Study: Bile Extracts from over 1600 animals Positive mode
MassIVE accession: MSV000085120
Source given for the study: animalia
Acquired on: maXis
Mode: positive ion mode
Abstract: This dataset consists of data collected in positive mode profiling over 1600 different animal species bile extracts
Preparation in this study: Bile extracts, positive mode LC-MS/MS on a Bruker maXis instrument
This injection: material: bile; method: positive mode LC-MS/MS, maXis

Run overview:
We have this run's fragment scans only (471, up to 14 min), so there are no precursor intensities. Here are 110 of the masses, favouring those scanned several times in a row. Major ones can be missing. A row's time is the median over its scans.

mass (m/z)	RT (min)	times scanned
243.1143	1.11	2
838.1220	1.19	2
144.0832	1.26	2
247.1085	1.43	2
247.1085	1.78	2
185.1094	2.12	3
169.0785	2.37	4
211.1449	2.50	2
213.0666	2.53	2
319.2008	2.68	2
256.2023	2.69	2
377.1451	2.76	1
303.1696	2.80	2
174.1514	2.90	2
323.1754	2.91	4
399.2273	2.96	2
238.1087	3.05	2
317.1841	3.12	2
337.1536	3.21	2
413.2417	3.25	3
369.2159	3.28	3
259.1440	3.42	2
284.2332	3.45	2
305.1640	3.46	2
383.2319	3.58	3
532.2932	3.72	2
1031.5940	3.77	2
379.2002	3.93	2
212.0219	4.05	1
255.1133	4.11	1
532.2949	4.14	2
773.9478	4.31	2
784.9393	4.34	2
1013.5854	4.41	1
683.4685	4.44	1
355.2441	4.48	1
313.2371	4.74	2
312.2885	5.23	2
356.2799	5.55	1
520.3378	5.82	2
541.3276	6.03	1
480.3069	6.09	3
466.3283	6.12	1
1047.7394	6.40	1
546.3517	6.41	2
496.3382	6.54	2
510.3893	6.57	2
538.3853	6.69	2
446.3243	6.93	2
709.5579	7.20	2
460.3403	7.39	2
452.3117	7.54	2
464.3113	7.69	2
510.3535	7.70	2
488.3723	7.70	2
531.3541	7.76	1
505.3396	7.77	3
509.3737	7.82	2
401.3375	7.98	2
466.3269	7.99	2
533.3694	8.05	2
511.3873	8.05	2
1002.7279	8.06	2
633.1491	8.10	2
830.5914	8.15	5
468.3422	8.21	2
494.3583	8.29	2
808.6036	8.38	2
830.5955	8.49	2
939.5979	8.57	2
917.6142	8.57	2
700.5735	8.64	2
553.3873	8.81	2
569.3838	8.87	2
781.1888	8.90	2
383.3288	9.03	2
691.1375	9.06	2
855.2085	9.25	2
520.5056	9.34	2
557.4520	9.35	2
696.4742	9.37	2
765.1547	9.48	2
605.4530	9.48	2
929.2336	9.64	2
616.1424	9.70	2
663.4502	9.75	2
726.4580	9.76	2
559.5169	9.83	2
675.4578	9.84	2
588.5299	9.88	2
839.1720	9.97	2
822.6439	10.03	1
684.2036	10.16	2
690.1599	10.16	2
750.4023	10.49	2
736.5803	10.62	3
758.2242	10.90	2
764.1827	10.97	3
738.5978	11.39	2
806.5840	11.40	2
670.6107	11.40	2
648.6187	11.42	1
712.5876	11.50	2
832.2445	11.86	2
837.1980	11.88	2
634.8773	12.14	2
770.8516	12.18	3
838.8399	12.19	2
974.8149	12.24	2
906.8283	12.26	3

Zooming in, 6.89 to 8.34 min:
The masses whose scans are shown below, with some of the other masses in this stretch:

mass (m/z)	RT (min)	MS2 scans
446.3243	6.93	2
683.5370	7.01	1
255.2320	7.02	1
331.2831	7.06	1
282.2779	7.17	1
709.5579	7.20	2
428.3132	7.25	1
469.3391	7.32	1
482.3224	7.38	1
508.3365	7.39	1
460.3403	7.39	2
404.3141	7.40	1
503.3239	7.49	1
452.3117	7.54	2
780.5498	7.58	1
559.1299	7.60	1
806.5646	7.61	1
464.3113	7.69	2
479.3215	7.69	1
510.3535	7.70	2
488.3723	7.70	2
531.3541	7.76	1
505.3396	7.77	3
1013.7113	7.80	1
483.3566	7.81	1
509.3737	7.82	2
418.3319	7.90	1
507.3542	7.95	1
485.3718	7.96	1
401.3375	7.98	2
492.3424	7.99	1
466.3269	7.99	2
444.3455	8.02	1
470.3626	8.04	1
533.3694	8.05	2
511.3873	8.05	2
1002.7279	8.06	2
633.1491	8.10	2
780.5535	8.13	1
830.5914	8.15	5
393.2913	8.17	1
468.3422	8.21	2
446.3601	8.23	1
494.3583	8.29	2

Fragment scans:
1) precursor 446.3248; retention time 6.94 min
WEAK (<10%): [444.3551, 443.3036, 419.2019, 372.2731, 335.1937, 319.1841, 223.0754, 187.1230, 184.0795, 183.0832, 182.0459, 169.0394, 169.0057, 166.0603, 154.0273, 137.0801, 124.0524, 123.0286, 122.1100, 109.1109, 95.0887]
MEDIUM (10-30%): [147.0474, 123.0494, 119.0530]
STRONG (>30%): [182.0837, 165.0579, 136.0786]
Composition C27H44NO4+; not identified further. This scan alone may not settle the call. Much of the strong signal is not assigned to this ion.

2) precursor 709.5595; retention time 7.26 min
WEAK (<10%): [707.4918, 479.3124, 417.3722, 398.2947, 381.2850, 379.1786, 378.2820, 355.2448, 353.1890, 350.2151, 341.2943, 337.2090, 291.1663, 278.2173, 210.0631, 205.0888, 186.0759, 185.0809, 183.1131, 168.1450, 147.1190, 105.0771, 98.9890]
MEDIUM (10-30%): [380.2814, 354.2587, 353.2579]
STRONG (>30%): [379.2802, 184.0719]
Ion formula probably C39H79N2NaO5P+. Another ion of the same compound would help confirm this.

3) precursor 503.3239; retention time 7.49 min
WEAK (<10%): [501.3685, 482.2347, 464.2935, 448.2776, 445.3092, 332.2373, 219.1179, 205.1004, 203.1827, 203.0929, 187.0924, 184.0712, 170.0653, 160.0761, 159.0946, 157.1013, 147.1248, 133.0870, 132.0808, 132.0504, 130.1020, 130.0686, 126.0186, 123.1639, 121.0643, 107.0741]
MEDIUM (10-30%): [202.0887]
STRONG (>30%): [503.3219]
Assigned product ions: 219.1179 C17H15+, 160.0761 C10H10NO+. Likely formula C32H42N2O3 ([M+H]+, ion C32H43N2O3+).

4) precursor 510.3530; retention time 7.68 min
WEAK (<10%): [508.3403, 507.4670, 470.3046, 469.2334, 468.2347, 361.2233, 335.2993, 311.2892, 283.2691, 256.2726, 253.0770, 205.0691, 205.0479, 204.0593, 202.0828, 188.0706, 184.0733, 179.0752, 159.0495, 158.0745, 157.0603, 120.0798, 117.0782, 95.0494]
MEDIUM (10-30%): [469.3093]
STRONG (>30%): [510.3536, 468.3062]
Likely formula C30H49NO4 ([M+Na]+, ion C30H49NNaO4+). Another ion of the same compound would help confirm this. Estimated probability 0.89.

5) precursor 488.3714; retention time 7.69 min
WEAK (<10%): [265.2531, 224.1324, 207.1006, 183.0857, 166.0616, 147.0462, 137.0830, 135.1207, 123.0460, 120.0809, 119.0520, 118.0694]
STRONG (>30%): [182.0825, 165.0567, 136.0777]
Elutes with scan 4, and the two masses fit one molecule, C30H49NO4, as [M+Na]+ there and [M+H]+ here. So this ion is probably C30H50NO4+.

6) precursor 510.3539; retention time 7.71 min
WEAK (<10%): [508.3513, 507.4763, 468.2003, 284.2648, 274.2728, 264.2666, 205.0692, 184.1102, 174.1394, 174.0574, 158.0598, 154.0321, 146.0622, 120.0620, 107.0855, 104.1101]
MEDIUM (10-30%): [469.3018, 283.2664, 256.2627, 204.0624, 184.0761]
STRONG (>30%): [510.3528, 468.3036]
Composition C30H49NNaO4+; not identified further. Another ion of the same compound would help confirm this.

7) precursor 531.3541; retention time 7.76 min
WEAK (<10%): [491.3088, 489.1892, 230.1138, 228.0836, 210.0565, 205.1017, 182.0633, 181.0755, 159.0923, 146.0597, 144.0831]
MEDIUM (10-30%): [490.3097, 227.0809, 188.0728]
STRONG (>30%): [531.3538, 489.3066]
Likely formula C32H48N2O3 ([M+Na]+, ion C32H48N2NaO3+). Estimated probability 0.81. Class: Carboxylic acids and derivatives. Another ion of the same compound would help confirm this.

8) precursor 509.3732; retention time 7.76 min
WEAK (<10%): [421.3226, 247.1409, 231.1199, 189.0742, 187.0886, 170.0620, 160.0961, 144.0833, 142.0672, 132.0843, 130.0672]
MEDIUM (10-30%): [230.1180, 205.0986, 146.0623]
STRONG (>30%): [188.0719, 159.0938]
Appears at about the same time as scan 7, and together they fit one molecule, C32H48N2O3, as [M+Na]+ there and [M+H]+ here. So this ion is probably C32H49N2O3+.

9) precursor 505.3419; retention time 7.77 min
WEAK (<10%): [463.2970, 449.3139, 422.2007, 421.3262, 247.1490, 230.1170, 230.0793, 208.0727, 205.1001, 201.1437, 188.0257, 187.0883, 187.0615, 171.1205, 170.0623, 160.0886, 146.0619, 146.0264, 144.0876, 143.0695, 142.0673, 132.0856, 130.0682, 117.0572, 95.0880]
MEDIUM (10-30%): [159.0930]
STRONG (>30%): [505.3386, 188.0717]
Likely formula C30H46N2O3 ([M+Na]+, ion C30H46N2NaO3+). Another ion of the same compound would help confirm this. Estimated probability 0.75.

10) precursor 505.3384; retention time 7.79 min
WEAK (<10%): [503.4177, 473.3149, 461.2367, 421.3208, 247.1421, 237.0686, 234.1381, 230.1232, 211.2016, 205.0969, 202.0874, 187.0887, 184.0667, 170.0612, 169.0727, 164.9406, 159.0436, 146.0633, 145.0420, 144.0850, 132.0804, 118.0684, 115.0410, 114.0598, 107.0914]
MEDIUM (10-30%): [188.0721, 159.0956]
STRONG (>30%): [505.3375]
Composition C30H46N2NaO3+; not identified further. Another ion of the same compound would help confirm this.

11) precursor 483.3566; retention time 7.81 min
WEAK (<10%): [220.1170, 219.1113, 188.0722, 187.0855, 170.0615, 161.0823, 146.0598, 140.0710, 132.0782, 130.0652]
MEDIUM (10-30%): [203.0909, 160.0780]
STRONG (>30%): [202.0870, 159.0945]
Appears at about the same time as scan 9, and together they fit one molecule, C30H46N2O3, as [M+Na]+ there and [M+H]+ here. Assigned product ions: 219.1113 C12H15N2O2+, 202.0870 C12H12NO2+, 170.0615 C11H8NO+. A weak lead: FA 18:1 amide of tryptophan methyl ester, C30H46N2O3, [M+H]+. Estimated probability 0.63.

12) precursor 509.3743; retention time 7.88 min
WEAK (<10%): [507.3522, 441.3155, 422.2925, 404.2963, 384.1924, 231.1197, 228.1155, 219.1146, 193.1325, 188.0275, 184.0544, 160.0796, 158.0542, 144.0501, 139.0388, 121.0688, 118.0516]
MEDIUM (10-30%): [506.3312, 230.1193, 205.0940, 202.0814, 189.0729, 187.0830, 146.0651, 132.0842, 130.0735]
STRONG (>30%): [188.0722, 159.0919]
Comes out with scan 7, and together they fit one molecule, C32H48N2O3, as [M+Na]+ there and [M+H]+ here. Without that clue: Ranked ion formulas (unconfirmed): C29H53N2O3S+ 0.10.

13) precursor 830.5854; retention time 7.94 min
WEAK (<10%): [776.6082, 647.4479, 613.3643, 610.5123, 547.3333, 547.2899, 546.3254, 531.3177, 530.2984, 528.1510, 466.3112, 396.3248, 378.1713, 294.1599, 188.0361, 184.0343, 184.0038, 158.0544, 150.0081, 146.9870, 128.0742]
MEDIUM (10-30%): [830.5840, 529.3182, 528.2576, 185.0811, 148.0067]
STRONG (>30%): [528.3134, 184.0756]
Ion formula probably C45H85NO10P+. Estimated probability 0.52. Class: Glycerophospholipids.

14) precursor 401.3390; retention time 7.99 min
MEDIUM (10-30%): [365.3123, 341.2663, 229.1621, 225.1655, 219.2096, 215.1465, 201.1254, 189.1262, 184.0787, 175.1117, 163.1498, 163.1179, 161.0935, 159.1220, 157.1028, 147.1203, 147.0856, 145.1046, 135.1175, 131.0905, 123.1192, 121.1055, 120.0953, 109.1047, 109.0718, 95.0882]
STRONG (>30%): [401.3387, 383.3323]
Fragment formulas: 383.3323 C27H43O+, 175.1117 C12H15O+, 157.1028 C12H13+. Composition C27H45O2+; not identified further.

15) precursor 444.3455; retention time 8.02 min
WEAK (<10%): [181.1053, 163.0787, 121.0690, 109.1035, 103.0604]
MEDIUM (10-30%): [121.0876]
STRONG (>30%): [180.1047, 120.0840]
Composition C28H46NO3+; not identified further. This scan alone may not settle the call. Much of the strong signal is not assigned to this ion.

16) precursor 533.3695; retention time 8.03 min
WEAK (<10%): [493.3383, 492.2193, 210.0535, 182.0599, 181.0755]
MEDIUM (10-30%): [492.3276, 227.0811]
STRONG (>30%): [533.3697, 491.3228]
Likely formula C32H50N2O3 ([M+Na]+, ion C32H50N2NaO3+). Estimated probability 0.92. Class: Carboxylic acids and derivatives. Another ion of the same compound would help confirm this.

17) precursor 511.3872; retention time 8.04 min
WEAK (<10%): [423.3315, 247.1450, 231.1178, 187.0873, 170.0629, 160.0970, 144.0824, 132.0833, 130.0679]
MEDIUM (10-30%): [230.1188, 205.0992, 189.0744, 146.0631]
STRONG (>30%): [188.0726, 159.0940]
Comes out with scan 16, and together they fit one molecule, C32H50N2O3, as [M+Na]+ there and [M+H]+ here. The ion is then C32H51N2O3+.

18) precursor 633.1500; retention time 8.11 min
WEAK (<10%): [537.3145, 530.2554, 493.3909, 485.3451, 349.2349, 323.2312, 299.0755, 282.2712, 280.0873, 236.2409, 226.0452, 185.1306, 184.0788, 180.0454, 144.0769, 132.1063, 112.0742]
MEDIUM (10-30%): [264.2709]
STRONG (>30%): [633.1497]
Reads as siloxane background ion. This scan alone may not settle the call. Estimated probability 0.93.

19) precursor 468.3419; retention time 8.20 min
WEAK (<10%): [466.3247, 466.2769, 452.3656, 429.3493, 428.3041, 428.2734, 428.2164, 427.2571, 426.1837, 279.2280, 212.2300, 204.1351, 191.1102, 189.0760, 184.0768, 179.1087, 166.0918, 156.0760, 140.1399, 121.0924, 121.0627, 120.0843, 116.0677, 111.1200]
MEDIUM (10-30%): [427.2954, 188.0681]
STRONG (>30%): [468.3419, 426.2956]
Likely formula C28H47NO3 ([M+Na]+, ion C28H47NNaO3+). Estimated probability 0.88. Class: Carboxylic acids and derivatives. Another ion of the same compound would help confirm this.

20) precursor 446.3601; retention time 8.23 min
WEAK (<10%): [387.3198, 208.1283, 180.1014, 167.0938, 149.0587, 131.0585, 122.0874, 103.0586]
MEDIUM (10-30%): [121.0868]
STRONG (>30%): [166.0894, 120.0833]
Elutes with scan 19, and together they fit one molecule, C28H47NO3, as [M+Na]+ there and [M+H]+ here. Going by this scan only: Ion formula probably C26H49NNaO3+. Another ion of the same compound would help confirm this. Much of the strong signal is not assigned to this ion.

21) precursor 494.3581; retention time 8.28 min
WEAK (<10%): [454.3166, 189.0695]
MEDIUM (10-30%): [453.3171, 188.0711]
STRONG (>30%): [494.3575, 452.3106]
Ion formula probably C25H53NO6P+. This scan alone may not settle the call. Estimated probability 0.76.
Structure candidates for C25H52NO6P [M+H]+, most likely first:
- 9% CCCCCCCCCCCCCCCCC(COP(=O)([O-])OCC[N+](C)(C)C)OC(C)=O
- 5% CCCCCCCCCCCCCCCCCC1OCC(OP(=O)([O-])OCC[N+](C)(C)C)O1
- 86% none of these

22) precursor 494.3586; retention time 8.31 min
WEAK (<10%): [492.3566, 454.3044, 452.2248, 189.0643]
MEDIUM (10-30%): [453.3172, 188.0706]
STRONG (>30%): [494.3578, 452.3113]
Ion formula probably C25H53NO6P+. This scan alone may not settle the call. Estimated probability 0.77.
Structure candidates for C25H52NO6P [M+H]+, most likely first:
- 9% CCCCCCCCCCCCCCCCC(COP(=O)([O-])OCC[N+](C)(C)C)OC(C)=O
- 5% CCCCCCCCCCCCCCCCCC1OCC(OP(=O)([O-])OCC[N+](C)(C)C)O1
- 86% none of these

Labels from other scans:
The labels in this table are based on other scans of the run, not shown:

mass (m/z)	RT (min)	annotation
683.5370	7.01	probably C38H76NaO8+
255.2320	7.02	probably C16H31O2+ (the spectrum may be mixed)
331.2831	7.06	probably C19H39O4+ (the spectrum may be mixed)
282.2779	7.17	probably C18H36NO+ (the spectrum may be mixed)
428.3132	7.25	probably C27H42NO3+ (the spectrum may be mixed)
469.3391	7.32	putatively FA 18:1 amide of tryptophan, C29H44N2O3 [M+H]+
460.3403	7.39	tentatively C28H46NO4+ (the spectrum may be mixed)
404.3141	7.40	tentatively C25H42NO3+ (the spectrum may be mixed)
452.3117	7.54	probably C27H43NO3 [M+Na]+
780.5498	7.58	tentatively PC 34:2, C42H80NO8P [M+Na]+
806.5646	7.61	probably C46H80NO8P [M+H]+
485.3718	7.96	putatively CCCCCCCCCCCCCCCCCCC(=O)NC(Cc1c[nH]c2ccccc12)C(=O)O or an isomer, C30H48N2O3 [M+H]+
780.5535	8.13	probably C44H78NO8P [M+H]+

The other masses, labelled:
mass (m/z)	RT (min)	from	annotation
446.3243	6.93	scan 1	probably C27H44NO4+ (the spectrum may be mixed)
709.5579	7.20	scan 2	tentatively C39H79N2NaO5P+
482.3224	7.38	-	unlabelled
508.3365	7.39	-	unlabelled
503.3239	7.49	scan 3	probably C32H42N2O3 [M+H]+
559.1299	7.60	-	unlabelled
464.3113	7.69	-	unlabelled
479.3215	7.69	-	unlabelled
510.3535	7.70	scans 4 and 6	probably C30H49NO4 [M+Na]+
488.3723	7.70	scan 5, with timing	probably [M+H]+ of the molecule that gives 510.3535 (C30H49NO4)
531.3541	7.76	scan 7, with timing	probably [M+Na]+ of the molecule that gives 509.3737 (C32H48N2O3)
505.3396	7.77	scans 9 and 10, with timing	probably [M+Na]+ of the molecule that gives 483.3566 (tentatively FA 18:1 amide of tryptophan methyl ester)
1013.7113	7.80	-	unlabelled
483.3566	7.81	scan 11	tentatively FA 18:1 amide of tryptophan methyl ester, C30H46N2O3 [M+H]+
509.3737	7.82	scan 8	probably C32H48N2O3 [M+H]+
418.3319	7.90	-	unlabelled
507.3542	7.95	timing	probably [M+Na]+ of the molecule that gives 485.3718 (C30H48N2O3)
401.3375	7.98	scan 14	probably C27H45O2+
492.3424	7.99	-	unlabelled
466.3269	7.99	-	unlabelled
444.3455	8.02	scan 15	probably C28H46NO3+ (the spectrum may be mixed)
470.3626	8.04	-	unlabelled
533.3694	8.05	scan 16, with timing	probably [M+Na]+ of the molecule that gives 511.3873 (C32H50N2O3)
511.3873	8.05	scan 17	probably C32H50N2O3 [M+H]+
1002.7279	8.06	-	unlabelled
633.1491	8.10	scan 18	probably a siloxane background ion
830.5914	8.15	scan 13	tentatively C45H85NO10P+
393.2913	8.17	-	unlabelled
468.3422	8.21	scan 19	probably C28H47NO3 [M+Na]+
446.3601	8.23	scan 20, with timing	tentatively C26H49NNaO3+ (the spectrum may be mixed), though it may just be [M+H]+ of the molecule that gives 468.3422 (C28H47NO3)
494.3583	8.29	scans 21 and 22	tentatively C25H53NO6P+

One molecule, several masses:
- At 7.70 min, 2 masses probably come from one molecule, C30H49NO4: 510.3535 [M+Na]+ and 488.3723 [M+H]+.
- At 7.81 min, 2 masses probably come from one molecule, tentatively FA 18:1 amide of tryptophan methyl ester (C30H46N2O3): 483.3566 [M+H]+ and 505.3396 [M+Na]+.
- At 7.82 min, 2 masses probably come from one molecule, C32H48N2O3: 509.3737 [M+H]+ and 531.3541 [M+Na]+.
- At 7.96 min, 2 masses probably come from one molecule, putatively CCCCCCCCCCCCCCCCCCC(=O)NC(Cc1c[nH]c2ccccc12)C(=O)O or an isomer (C30H48N2O3): 485.3718 [M+H]+ and 507.3542 [M+Na]+.
- At 8.05 min, 2 masses probably come from one molecule, C32H50N2O3: 511.3873 [M+H]+ and 533.3694 [M+Na]+.